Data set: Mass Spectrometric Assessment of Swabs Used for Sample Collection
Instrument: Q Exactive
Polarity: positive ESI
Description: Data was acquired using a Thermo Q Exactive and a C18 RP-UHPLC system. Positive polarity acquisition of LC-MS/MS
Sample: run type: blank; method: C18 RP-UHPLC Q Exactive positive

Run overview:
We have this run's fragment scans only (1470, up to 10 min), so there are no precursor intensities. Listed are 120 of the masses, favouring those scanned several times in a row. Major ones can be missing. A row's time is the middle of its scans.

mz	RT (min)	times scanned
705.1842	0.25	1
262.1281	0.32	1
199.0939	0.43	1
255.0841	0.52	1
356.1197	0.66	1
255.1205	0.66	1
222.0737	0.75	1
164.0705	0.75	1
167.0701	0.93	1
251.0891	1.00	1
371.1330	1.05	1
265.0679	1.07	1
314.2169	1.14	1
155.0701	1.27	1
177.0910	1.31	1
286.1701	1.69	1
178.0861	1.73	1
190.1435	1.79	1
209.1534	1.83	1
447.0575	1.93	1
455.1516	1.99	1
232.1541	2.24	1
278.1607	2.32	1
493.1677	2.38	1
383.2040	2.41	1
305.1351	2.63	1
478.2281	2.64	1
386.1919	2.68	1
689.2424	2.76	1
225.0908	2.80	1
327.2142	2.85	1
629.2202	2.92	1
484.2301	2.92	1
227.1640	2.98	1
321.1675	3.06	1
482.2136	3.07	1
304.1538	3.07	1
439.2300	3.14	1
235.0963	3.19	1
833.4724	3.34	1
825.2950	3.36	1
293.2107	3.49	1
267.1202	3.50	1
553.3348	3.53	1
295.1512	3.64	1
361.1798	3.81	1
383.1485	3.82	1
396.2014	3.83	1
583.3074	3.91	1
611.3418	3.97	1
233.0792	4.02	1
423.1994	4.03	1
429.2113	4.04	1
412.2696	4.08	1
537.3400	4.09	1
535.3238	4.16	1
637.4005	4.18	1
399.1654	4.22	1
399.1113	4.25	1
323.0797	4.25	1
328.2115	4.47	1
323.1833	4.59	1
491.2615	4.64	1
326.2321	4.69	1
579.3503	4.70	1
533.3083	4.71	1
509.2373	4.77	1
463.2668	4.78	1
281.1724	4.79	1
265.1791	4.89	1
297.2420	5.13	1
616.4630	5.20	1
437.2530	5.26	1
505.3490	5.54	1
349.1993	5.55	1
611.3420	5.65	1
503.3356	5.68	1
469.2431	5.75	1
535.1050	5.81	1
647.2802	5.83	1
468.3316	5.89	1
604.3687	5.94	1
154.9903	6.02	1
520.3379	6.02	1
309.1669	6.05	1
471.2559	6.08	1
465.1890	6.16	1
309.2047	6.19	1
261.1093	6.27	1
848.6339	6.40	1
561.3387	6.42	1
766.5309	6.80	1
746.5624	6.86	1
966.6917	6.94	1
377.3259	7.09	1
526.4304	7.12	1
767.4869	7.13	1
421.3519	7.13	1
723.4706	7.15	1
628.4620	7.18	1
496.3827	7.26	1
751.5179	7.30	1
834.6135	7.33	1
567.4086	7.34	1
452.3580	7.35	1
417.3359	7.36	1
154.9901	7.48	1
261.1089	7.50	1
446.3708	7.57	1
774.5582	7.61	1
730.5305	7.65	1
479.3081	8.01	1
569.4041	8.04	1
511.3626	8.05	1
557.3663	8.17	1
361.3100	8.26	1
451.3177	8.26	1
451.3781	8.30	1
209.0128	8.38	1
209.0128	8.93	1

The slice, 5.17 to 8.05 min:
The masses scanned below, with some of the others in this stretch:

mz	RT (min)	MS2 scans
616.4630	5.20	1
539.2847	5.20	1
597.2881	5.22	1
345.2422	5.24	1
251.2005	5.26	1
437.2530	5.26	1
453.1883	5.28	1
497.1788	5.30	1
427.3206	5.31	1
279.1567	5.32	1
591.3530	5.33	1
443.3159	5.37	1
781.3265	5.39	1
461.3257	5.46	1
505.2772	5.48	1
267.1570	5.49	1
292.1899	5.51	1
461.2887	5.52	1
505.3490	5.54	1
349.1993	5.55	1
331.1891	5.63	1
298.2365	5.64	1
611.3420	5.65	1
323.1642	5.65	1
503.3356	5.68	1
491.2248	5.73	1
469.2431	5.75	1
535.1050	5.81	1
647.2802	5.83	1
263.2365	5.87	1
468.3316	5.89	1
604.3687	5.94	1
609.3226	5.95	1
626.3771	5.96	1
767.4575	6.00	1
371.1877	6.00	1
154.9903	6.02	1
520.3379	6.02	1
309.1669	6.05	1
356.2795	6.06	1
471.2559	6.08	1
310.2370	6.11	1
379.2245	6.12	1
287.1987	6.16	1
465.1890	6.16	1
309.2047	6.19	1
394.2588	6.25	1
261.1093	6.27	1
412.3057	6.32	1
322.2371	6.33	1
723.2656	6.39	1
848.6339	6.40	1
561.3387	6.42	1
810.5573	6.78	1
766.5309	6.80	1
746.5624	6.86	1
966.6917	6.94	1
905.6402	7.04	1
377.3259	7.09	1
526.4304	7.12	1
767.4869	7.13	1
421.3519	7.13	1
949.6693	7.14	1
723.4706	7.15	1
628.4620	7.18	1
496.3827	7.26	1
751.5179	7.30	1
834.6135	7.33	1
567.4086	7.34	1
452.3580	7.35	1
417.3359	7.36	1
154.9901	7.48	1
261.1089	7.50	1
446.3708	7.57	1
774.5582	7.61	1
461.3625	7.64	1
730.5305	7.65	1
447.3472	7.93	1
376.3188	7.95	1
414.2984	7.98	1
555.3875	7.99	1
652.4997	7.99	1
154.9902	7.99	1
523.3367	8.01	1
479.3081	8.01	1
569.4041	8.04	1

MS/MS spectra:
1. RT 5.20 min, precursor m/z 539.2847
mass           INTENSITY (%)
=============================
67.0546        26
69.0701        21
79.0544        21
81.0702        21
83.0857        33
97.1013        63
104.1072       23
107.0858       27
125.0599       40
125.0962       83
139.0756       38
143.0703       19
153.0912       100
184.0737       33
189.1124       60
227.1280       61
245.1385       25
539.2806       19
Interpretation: Low-mass fragments fit 153.0912 C9H13O2+, 143.0703 C7H11O3+, 139.0756 C8H11O2+, 125.0962 C8H13O+, 125.0599 C7H9O2+, 107.0858 C8H11+, 104.1072 C5H14NO+, 97.1013 C7H13+, 83.0857 C6H11+, 81.0702 C6H9+, 79.0544 C6H7+, 69.0701 C5H9+, 67.0546 C5H7+. No formula scored well. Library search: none.

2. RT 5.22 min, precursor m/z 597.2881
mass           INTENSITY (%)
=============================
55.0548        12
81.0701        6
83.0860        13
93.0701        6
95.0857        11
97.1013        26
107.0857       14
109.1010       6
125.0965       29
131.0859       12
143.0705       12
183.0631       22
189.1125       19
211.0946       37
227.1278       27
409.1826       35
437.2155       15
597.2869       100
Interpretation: C28H46NaO12+; most likely C28H46O12 as [M+Na]+. No structure assigned. Estimated probability 0.95. Class: Glycerolipids.
Peak assignments: 55.0548: C4H7+; 81.0701: C6H9+; 83.0860: C6H11+; 93.0701: C7H9+; 95.0857: C7H11+; 97.1013: C7H13+; 107.0857: C8H11+; 109.1010: C8H13+; 125.0965: C8H13O+; 131.0859: C10H11+; 143.0705: C7H11O3+; 183.0631: C7H12NaO4+; 189.1125: C9H17O4+; 211.0946: C9H16NaO4+; 227.1278: C12H19O4+; 409.1826: C19H30NaO8+ (loss of C9H16O4); 437.2155: C21H34NaO8+ (loss of C7H12O4); 597.2869: precursor

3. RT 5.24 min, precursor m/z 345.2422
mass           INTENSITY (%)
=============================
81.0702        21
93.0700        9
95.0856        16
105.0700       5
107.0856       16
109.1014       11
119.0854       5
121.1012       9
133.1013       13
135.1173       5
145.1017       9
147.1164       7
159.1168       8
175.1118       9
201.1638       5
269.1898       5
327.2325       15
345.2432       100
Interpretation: The ion is C22H33O3+. Estimated probability 1.00. Class: Steroids and steroid derivatives.
Peak assignments: 81.0702: C6H9+; 93.0700: C7H9+; 95.0856: C7H11+; 105.0700: C8H9+; 107.0856: C8H11+; 109.1014: C8H13+; 119.0854: C9H11+; 121.1012: C9H13+; 133.1013: C10H13+; 135.1173: C10H15+; 145.1017: C11H13+; 147.1164: C11H15+ (loss of C11H18O3); 159.1168: C12H15+ (loss of C10H18O3); 175.1118: C12H15O+ (loss of C10H18O2); 201.1638: C15H21+ (loss of C7H12O3); 269.1898: C19H25O+ (loss of C3H8O2); 327.2325: C22H31O2+ (loss of H2O); 345.2432: precursor
Ranked candidates for C22H32O3 [M+H]+: CC(C=O)C1CCC2C3C(=O)C=C4CC(O)CCC4(C)C3CCC12C (in silico), p=0.08; CC(C=O)C1CCC2C3=CC=C4CC(O)(O)CCC4(C)C3CCC21C, p=0.03; CC(C=O)C1CCC2C3=CC=C4CCCC(O)(O)C4(C)C3CCC21C, p=0.03; something else, p=0.86

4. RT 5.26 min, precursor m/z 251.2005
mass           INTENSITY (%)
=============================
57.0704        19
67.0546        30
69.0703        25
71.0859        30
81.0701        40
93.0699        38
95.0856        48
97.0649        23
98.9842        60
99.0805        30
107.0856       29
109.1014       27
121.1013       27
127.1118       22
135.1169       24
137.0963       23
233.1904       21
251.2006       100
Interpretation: The ion is C16H27O2+. Estimated probability 1.00.
Peak assignments: 57.0704: C4H9+ (loss of C12H18O2); 67.0546: C5H7+ (loss of C11H20O2); 69.0703: C5H9+ (loss of C11H18O2); 71.0859: C5H11+ (loss of C11H16O2); 81.0701: C6H9+ (loss of C10H18O2); 93.0699: C7H9+ (loss of C9H18O2); 95.0856: C7H11+ (loss of C9H16O2); 97.0649: C6H9O+ (loss of C10H18O); 99.0805: C6H11O+ (loss of C10H16O); 107.0856: C8H11+ (loss of C8H16O2); 109.1014: C8H13+ (loss of C8H14O2); 121.1013: C9H13+ (loss of C7H14O2); 127.1118: C8H15O+ (loss of C8H12O); 135.1169: C10H15+ (loss of C6H12O2); 137.0963: C9H13O+ (loss of C7H14O); 233.1904: C16H25O+ (loss of H2O); 251.2006: precursor

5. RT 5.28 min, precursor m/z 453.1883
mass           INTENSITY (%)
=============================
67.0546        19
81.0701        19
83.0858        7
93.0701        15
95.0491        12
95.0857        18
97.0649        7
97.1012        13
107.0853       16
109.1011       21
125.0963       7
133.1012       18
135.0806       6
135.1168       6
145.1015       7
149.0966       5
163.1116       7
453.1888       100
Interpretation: Ion C26H29O7+; neutral C26H28O7, RDBE 13; structure open.
Peak assignments: 67.0546: C5H7+; 81.0701: C6H9+; 83.0858: C6H11+; 93.0701: C7H9+; 95.0491: C6H7O+; 95.0857: C7H11+; 97.0649: C6H9O+; 97.1012: C7H13+; 107.0853: C8H11+; 109.1011: C8H13+; 125.0963: C8H13O+; 133.1012: C10H13+; 135.0806: C9H11O+; 135.1168: C10H15+; 145.1015: C11H13+; 149.0966: C10H13O+; 163.1116: C11H15O+; 453.1888: precursor

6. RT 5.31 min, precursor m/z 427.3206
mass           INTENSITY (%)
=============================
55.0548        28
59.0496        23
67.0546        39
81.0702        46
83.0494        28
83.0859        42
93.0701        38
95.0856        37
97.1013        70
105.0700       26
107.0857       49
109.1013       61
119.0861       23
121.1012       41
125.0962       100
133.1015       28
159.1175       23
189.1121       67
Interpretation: C28H43O3+; most likely C28H42O3 as [M+H]+. No structure assigned. Estimated probability 0.74.
Peak assignments: 55.0548: C4H7+; 59.0496: C3H7O+; 67.0546: C5H7+; 81.0702: C6H9+; 83.0494: C5H7O+; 83.0859: C6H11+; 93.0701: C7H9+; 95.0856: C7H11+; 97.1013: C7H13+; 105.0700: C8H9+; 107.0857: C8H11+; 109.1013: C8H13+; 119.0861: C9H11+; 121.1012: C9H13+; 125.0962: C8H13O+; 133.1015: C10H13+; 159.1175: C12H15+

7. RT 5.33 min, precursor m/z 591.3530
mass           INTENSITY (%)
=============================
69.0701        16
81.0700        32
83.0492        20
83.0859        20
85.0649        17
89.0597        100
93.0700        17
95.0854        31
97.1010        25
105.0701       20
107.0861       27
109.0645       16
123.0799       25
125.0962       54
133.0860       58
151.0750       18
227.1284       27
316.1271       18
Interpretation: Ranked ion formulas (unconfirmed): C33H51O9+, score 0.61. Under C33H51O9+: assigned ions: 227.1284 C12H19O4+, 151.0750 C9H11O2+, 125.0962 C8H13O+, 123.0799 C8H11O+, 109.0645 C7H9O+, 107.0861 C8H11+, 105.0701 C8H9+, 97.1010 C7H13+, 95.0854 C7H11+, 93.0700 C7H9+, 85.0649 C5H9O+, 83.0859 C6H11+, 83.0492 C5H7O+, 81.0700 C6H9+, 69.0701 C5H9+. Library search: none.

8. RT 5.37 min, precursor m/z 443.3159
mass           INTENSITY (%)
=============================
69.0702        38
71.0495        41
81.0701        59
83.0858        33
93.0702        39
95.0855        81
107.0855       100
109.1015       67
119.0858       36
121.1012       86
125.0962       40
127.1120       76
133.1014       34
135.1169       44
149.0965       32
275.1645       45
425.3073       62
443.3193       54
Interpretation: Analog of Ergosterol peroxide (CC(C)C(C)C=CC(C)C1CCC2C1(C)CCC1C23C=CC2(CC(O)CCC12C)OO3); mass difference +13.9793, +O -H2. Likely C28H42O4, observed as [M+H]+. The formula is firmer than the structure.
Peak assignments: 69.0702: C5H9+; 71.0495: C4H7O+; 81.0701: C6H9+; 83.0858: C6H11+; 93.0702: C7H9+; 95.0855: C7H11+; 107.0855: C8H11+; 109.1015: C8H13+; 119.0858: C9H11+; 121.1012: C9H13+; 133.1014: C10H13+; 135.1169: C10H15+; 149.0965: C10H13O+; 443.3193: precursor

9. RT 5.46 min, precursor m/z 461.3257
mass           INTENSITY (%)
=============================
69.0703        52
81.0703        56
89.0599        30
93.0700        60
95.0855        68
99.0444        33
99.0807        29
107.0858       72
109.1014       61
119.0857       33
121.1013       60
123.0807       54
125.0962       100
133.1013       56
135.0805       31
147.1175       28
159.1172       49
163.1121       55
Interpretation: C28H45O5+; most likely C28H44O5 as [M+H]+. No structure assigned. Estimated probability 0.78.
Peak assignments: 69.0703: C5H9+; 81.0703: C6H9+; 93.0700: C7H9+; 95.0855: C7H11+; 99.0444: C5H7O2+; 99.0807: C6H11O+; 107.0858: C8H11+; 109.1014: C8H13+; 119.0857: C9H11+; 121.1013: C9H13+; 123.0807: C8H11O+; 125.0962: C8H13O+; 133.1013: C10H13+; 135.0805: C9H11O+; 147.1175: C11H15+; 159.1172: C12H15+; 163.1121: C11H15O+

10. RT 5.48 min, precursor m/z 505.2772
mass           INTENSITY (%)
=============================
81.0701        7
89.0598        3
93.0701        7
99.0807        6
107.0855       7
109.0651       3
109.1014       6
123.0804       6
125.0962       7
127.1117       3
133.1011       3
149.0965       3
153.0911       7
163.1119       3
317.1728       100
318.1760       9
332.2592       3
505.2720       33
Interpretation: C26H42NaO8+; most likely C26H42O8 as [M+Na]+. No structure assigned. Estimated probability 0.94.
Peak assignments: 81.0701: C6H9+; 93.0701: C7H9+; 99.0807: C6H11O+; 107.0855: C8H11+; 109.1014: C8H13+; 123.0804: C8H11O+; 125.0962: C8H13O+; 153.0911: C9H13O2+; 317.1728: C17H26NaO4+ (loss of C9H16O4); 505.2720: precursor

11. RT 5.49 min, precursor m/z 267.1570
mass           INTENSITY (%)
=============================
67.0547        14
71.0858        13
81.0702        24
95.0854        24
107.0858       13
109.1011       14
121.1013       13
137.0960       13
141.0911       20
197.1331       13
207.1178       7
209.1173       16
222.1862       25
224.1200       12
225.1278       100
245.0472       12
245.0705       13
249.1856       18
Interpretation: Low-mass fragments fit 141.0911 C8H13O2+, 109.1011 C8H13+, 95.0854 C7H11+, 81.0702 C6H9+, 71.0858 C5H11+, 67.0547 C5H7+. No formula scored well. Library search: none.

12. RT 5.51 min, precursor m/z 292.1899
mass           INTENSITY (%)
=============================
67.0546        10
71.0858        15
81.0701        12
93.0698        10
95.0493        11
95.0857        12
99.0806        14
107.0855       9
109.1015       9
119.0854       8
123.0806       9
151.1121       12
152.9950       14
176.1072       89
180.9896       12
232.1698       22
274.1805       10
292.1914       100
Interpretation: C17H26NO3+; most likely C17H25NO3 as [M+H]+. No structure assigned. Estimated probability 0.76.
Peak assignments: 67.0546: C5H7+; 71.0858: C5H11+; 81.0701: C6H9+; 93.0698: C7H9+ (loss of C10H17NO3); 95.0493: C6H7O+ (loss of C11H19NO2); 95.0857: C7H11+ (loss of C10H15NO3); 99.0806: C6H11O+ (loss of C11H15NO2); 107.0855: C8H11+ (loss of C9H15NO3); 109.1015: C8H13+ (loss of C9H13NO3); 119.0854: C9H11+ (loss of C8H15NO3); 123.0806: C8H11O+ (loss of C9H15NO2); 151.1121: C10H15O+ (loss of C7H11NO2); 176.1072: C11H14NO+ (loss of C6H12O2); 232.1698: C15H22NO+ (loss of C2H4O2); 274.1805: C17H24NO2+ (loss of H2O); 292.1914: precursor

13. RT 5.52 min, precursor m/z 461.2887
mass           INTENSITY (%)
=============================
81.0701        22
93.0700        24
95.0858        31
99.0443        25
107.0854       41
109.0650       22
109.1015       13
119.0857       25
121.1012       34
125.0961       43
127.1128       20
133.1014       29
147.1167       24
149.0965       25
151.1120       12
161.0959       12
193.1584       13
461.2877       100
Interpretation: The ion is C27H41O6+. Estimated probability 0.93.
Peak assignments: 81.0701: C6H9+; 93.0700: C7H9+; 95.0858: C7H11+; 99.0443: C5H7O2+; 107.0854: C8H11+; 109.0650: C7H9O+; 109.1015: C8H13+; 119.0857: C9H11+; 121.1012: C9H13+; 125.0961: C8H13O+; 127.1128: C8H15O+; 133.1014: C10H13+; 147.1167: C11H15+; 149.0965: C10H13O+; 151.1120: C10H15O+; 161.0959: C11H13O+; 193.1584: C13H21O+; 461.2877: precursor

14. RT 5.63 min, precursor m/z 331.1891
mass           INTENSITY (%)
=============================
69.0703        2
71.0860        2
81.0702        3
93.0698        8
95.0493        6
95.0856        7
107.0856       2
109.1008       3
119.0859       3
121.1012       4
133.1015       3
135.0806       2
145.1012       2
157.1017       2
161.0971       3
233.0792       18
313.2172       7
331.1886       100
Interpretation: Best ion formula, uncertain: C18H28NaO4+. A better scan would help confirm this. Estimated probability 0.80.
Peak assignments: 69.0703: C5H9+; 71.0860: C5H11+; 81.0702: C6H9+; 93.0698: C7H9+; 95.0493: C6H7O+; 95.0856: C7H11+; 107.0856: C8H11+; 109.1008: C8H13+; 119.0859: C9H11+; 121.1012: C9H13+; 133.1015: C10H13+ (loss of C8H15NaO4); 135.0806: C9H11O+ (loss of C9H17NaO3); 145.1012: C11H13+ (loss of C7H15NaO4); 157.1017: C12H13+; 161.0971: C11H13O+ (loss of C7H15NaO3); 233.0792: C11H14NaO4+ (loss of C7H14); 331.1886: precursor

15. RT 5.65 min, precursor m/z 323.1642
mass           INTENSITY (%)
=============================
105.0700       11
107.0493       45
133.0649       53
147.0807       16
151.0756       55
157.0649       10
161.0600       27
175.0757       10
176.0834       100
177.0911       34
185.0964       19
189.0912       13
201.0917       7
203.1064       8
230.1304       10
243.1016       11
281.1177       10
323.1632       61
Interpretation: Neutral losses: C3H6 to 281.1177. Ranked ion formulas (unconfirmed): C21H23O3+, score 0.90. Under C21H23O3+: fragments: 281.1177 C18H17O3+, 243.1016 C15H15O3+, 203.1064 C13H15O2+, 201.0917 C13H13O2+, 189.0912 C12H13O2+, 185.0964 C13H13O+, 177.0911 C11H13O2+, 175.0757 C11H11O2+, 161.0600 C10H9O2+, 157.0649 C11H9O+, 151.0756 C9H11O2+, 147.0807 C10H11O+, 133.0649 C9H9O+, 107.0493 C7H7O+, 105.0700 C8H9+. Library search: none.

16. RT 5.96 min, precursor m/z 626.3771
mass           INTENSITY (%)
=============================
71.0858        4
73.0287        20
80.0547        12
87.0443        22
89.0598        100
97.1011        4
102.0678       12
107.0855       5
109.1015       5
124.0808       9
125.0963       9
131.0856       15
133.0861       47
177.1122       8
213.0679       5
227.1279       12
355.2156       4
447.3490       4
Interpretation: Low-mass fragments fit 133.0861 C6H13O3+, 131.0856 C10H11+, 125.0963 C8H13O+, 89.0598 C4H9O2+, 87.0443 C4H7O2+, 73.0287 C3H5O2+. No formula scored well. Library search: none.

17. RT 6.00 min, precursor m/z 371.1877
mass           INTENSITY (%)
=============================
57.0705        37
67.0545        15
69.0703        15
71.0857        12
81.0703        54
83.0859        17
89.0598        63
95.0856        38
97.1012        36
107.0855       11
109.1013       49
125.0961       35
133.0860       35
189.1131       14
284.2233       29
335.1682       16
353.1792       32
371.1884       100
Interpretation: Neutral losses: 2 H2O to 335.1682. Low-mass fragments fit 133.0860 C6H13O3+, 125.0961 C8H13O+, 109.1013 C8H13+, 107.0855 C8H11+, 97.1012 C7H13+, 95.0856 C7H11+, 89.0598 C4H9O2+, 83.0859 C6H11+, 81.0703 C6H9+, 71.0857 C5H11+, 69.0703 C5H9+, 67.0545 C5H7+, 57.0705 C4H9+. No formula scored well. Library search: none.

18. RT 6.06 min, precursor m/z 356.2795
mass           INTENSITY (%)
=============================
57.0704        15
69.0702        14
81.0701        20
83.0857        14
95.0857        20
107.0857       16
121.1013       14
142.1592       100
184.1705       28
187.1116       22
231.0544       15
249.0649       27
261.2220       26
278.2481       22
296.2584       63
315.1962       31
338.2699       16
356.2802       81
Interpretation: C20H38NO4+; most likely C20H37NO4 as [M+H]+. No structure assigned. Estimated probability 0.73.
Peak assignments: 57.0704: C4H9+; 69.0702: C5H9+; 81.0701: C6H9+; 83.0857: C6H11+; 95.0857: C7H11+; 107.0857: C8H11+; 121.1013: C9H13+; 142.1592: C9H20N+; 184.1705: C11H22NO+ (loss of C9H16O3); 187.1116: C13H15O+; 261.2220: C18H29O+; 278.2481: C18H32NO+ (loss of C2H6O3); 296.2584: C18H34NO2+ (loss of C2H4O2); 338.2699: C20H36NO3+ (loss of H2O); 356.2802: precursor

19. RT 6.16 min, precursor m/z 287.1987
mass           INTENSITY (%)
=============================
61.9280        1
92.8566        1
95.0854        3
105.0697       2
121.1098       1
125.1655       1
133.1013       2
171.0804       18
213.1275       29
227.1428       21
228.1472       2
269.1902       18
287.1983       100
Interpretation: Low-mass fragments fit 133.1013 C10H13+, 105.0697 C8H9+, 95.0854 C7H11+. No formula scored well. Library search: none.

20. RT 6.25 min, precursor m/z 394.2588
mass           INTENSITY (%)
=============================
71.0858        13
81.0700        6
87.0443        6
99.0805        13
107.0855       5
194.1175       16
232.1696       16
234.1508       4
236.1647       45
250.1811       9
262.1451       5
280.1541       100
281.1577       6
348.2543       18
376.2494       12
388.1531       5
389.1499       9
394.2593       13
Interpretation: The ion is C22H36NO5+. Estimated probability 0.99.
Peak assignments: 71.0858: C5H11+; 81.0700: C6H9+; 87.0443: C4H7O2+; 99.0805: C6H11O+; 107.0855: C8H11+; 194.1175: C11H16NO2+; 232.1696: C15H22NO+ (loss of C7H14O4); 236.1647: C14H22NO2+ (loss of C8H14O3); 250.1811: C15H24NO2+ (loss of C7H12O3); 280.1541: C15H22NO4+ (loss of C7H14O); 348.2543: C21H34NO3+ (loss of CH2O2); 376.2494: C22H34NO4+ (loss of H2O); 394.2593: precursor

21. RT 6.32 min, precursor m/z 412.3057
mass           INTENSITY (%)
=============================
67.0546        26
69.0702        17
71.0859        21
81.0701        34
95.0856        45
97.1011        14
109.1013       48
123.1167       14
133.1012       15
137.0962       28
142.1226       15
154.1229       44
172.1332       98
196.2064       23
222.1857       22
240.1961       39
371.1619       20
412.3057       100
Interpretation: Ion C23H42NO5+; neutral C23H41NO5, RDBE 4; structure open.
Peak assignments: 67.0546: C5H7+; 69.0702: C5H9+; 71.0859: C5H11+; 81.0701: C6H9+; 95.0856: C7H11+; 97.1011: C7H13+; 109.1013: C8H13+; 123.1167: C9H15+; 133.1012: C10H13+; 137.0962: C9H13O+; 142.1226: C8H16NO+; 154.1229: C9H16NO+; 172.1332: C9H18NO2+; 196.2064: C13H26N+; 222.1857: C14H24NO+ (loss of C9H18O4); 240.1961: C14H26NO2+ (loss of C9H16O3); 412.3057: precursor

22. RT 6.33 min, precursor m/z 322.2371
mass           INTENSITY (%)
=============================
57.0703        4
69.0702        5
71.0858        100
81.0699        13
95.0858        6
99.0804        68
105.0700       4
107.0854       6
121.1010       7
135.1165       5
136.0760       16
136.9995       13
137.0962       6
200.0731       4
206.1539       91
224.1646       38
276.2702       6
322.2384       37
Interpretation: The ion is C19H32NO3+. Estimated probability 0.99.
Peak assignments: 57.0703: C4H9+; 69.0702: C5H9+; 71.0858: C5H11+; 81.0699: C6H9+; 95.0858: C7H11+; 99.0804: C6H11O+; 107.0854: C8H11+; 121.1010: C9H13+; 135.1165: C10H15+ (loss of C9H17NO3); 136.0760: C8H10NO+ (loss of C11H22O2); 137.0962: C9H13O+ (loss of C10H19NO2); 206.1539: C13H20NO+ (loss of C6H12O2); 224.1646: C13H22NO2+ (loss of C6H10O); 322.2384: precursor

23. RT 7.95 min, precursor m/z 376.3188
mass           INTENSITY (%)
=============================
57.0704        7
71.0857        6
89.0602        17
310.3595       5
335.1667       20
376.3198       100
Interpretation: Best ion formula, uncertain: C22H43NNaO2+. This ion alone may not settle the call. Estimated probability 0.69.
Peak assignments: 57.0704: C4H9+; 71.0857: C5H11+; 376.3198: precursor

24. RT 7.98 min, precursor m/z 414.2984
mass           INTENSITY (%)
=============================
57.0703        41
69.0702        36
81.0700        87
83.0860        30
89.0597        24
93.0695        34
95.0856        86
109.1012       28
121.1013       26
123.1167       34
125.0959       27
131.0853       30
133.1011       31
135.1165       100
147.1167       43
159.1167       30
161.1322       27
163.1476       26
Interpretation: Low-mass fragments fit 161.1322 C12H17+, 159.1167 C12H15+, 147.1167 C11H15+, 135.1165 C10H15+, 133.1011 C10H13+, 131.0853 C10H11+, 125.0959 C8H13O+, 123.1167 C9H15+, 121.1013 C9H13+, 109.1012 C8H13+, 95.0856 C7H11+, 93.0695 C7H9+, 89.0597 C4H9O2+, 83.0860 C6H11+, 81.0700 C6H9+, 69.0702 C5H9+, 57.0703 C4H9+. Ranked ion formulas (unconfirmed): C26H40NO3+, score 0.45. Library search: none.

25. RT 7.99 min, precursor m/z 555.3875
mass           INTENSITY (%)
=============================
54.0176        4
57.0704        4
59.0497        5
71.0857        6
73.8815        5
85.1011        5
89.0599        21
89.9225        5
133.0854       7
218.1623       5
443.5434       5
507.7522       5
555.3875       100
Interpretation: Low-mass fragments fit 89.0599 C4H9O2+, 85.1011 C6H13+, 71.0857 C5H11+, 59.0497 C3H7O+, 57.0704 C4H9+. No formula scored well. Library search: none.

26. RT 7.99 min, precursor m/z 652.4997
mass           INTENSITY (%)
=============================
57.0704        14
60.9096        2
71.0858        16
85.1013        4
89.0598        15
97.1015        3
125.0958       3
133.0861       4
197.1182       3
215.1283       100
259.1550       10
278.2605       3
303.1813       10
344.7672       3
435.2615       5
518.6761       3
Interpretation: Best ion formula, uncertain: C34H70NO10+. Estimated probability 0.68.
Peak assignments: 57.0704: C4H9+; 71.0858: C5H11+; 85.1013: C6H13+; 215.1283: C11H19O4+; 259.1550: C13H23O5+; 303.1813: C15H27O6+

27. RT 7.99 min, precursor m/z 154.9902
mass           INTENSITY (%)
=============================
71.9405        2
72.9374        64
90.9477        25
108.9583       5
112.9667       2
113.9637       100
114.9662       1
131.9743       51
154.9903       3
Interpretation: Likely inorganic or metal-containing ion. Estimated probability 0.80.

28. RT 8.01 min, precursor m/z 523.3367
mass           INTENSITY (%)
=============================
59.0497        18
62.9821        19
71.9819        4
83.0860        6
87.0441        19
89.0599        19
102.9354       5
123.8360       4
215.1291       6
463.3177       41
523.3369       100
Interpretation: Neutral losses: C2H4O2 to 463.3177. Low-mass fragments fit 89.0599 C4H9O2+, 87.0441 C4H7O2+, 83.0860 C6H11+, 59.0497 C3H7O+. No formula scored well. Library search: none.

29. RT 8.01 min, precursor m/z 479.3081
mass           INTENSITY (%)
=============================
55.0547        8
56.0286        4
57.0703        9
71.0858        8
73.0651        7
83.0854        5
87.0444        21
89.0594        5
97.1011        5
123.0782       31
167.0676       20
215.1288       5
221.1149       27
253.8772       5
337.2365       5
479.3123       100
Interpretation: Low-mass fragments fit 97.1011 C7H13+, 89.0594 C4H9O2+, 87.0444 C4H7O2+, 83.0854 C6H11+, 73.0651 C4H9O+, 71.0858 C5H11+, 57.0703 C4H9+, 55.0547 C4H7+. Ranked ion formulas (unconfirmed): C24H44N2NaO6+, score 0.18. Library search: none.

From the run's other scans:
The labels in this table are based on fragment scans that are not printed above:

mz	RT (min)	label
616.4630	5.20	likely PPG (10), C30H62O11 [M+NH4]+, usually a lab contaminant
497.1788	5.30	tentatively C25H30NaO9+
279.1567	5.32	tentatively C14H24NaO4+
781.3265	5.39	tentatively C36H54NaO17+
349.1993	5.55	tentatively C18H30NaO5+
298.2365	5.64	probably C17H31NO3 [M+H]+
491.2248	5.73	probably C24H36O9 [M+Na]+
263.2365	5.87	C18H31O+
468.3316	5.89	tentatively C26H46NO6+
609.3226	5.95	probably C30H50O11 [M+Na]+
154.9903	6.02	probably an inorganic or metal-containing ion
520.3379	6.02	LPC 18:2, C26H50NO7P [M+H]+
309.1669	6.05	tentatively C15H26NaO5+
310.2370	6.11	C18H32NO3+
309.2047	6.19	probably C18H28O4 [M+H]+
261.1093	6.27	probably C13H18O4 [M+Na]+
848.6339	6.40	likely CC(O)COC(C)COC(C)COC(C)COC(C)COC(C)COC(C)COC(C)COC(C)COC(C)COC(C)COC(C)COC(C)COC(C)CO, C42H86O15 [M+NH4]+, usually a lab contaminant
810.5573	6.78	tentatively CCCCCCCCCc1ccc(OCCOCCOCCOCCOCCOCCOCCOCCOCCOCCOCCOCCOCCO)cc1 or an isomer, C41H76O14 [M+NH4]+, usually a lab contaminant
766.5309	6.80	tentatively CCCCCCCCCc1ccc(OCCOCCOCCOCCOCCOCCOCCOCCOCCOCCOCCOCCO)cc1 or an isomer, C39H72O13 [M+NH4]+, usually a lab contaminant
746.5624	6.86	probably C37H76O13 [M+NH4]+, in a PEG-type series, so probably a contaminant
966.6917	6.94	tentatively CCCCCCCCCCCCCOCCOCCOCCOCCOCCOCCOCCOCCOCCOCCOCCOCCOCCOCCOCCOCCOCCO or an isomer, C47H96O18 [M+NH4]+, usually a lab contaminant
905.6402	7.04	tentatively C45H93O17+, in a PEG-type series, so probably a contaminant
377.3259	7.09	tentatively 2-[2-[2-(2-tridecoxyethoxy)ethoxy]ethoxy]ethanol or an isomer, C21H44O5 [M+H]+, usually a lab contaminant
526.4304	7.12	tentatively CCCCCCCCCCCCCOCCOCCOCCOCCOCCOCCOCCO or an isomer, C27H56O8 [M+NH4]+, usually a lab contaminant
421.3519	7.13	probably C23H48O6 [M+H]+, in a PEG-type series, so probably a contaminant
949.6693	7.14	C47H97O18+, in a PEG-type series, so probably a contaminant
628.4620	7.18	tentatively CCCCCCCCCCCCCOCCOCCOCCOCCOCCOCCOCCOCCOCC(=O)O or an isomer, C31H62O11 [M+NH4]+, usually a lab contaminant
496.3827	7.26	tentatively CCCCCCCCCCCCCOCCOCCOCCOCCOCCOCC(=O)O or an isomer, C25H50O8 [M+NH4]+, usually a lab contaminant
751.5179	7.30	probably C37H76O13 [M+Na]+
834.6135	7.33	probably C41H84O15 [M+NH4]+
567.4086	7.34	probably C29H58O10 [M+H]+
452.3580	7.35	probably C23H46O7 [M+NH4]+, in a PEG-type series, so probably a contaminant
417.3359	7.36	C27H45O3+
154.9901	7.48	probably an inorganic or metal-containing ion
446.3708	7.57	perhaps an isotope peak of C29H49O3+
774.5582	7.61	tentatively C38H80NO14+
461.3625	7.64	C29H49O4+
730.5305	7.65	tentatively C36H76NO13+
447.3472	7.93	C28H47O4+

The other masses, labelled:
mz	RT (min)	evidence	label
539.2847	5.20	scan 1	no label
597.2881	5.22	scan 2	probably C28H46O12 [M+Na]+
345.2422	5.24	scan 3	C22H33O3+
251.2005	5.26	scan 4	C16H27O2+
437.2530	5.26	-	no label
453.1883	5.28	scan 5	C26H29O7+
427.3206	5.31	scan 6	probably C28H42O3 [M+H]+
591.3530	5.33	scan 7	no label
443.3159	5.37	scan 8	probably C28H42O4 [M+H]+
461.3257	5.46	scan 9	probably C28H44O5 [M+H]+
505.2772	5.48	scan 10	probably C26H42O8 [M+Na]+
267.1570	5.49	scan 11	no label
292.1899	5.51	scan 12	probably C17H25NO3 [M+H]+
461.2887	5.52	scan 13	C27H41O6+
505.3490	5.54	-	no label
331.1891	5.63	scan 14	tentatively C18H28NaO4+
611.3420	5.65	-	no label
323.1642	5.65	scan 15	no label
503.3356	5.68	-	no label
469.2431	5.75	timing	probably [M+H]+ of the molecule that gives 491.2248 (C24H36O9)
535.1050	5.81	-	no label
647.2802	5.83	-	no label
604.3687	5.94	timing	probably [M+NH4]+ of the molecule that gives 609.3226 (C30H50O11)
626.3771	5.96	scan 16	no label
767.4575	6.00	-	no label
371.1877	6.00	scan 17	no label
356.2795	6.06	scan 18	probably C20H37NO4 [M+H]+
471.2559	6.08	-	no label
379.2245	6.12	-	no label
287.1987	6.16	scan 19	no label
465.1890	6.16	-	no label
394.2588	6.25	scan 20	C22H36NO5+
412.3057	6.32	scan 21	C23H42NO5+
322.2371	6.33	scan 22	C19H32NO3+
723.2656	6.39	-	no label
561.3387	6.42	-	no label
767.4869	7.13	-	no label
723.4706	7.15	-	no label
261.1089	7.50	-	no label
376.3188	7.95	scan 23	tentatively C22H43NNaO2+
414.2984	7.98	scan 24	no label
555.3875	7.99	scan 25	no label
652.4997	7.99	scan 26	tentatively C34H70NO10+, in a PEG-type series, so probably a contaminant
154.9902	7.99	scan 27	probably an inorganic or metal-containing ion
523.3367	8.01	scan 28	no label
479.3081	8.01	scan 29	no label
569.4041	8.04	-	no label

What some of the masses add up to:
- At 5.73 min, 2 masses probably come from one molecule, C24H36O9: 491.2248 [M+Na]+ and 469.2431 [M+H]+.
- At 5.95 min, 2 masses probably come from one molecule, C30H50O11: 609.3226 [M+Na]+ and 604.3687 [M+NH4]+.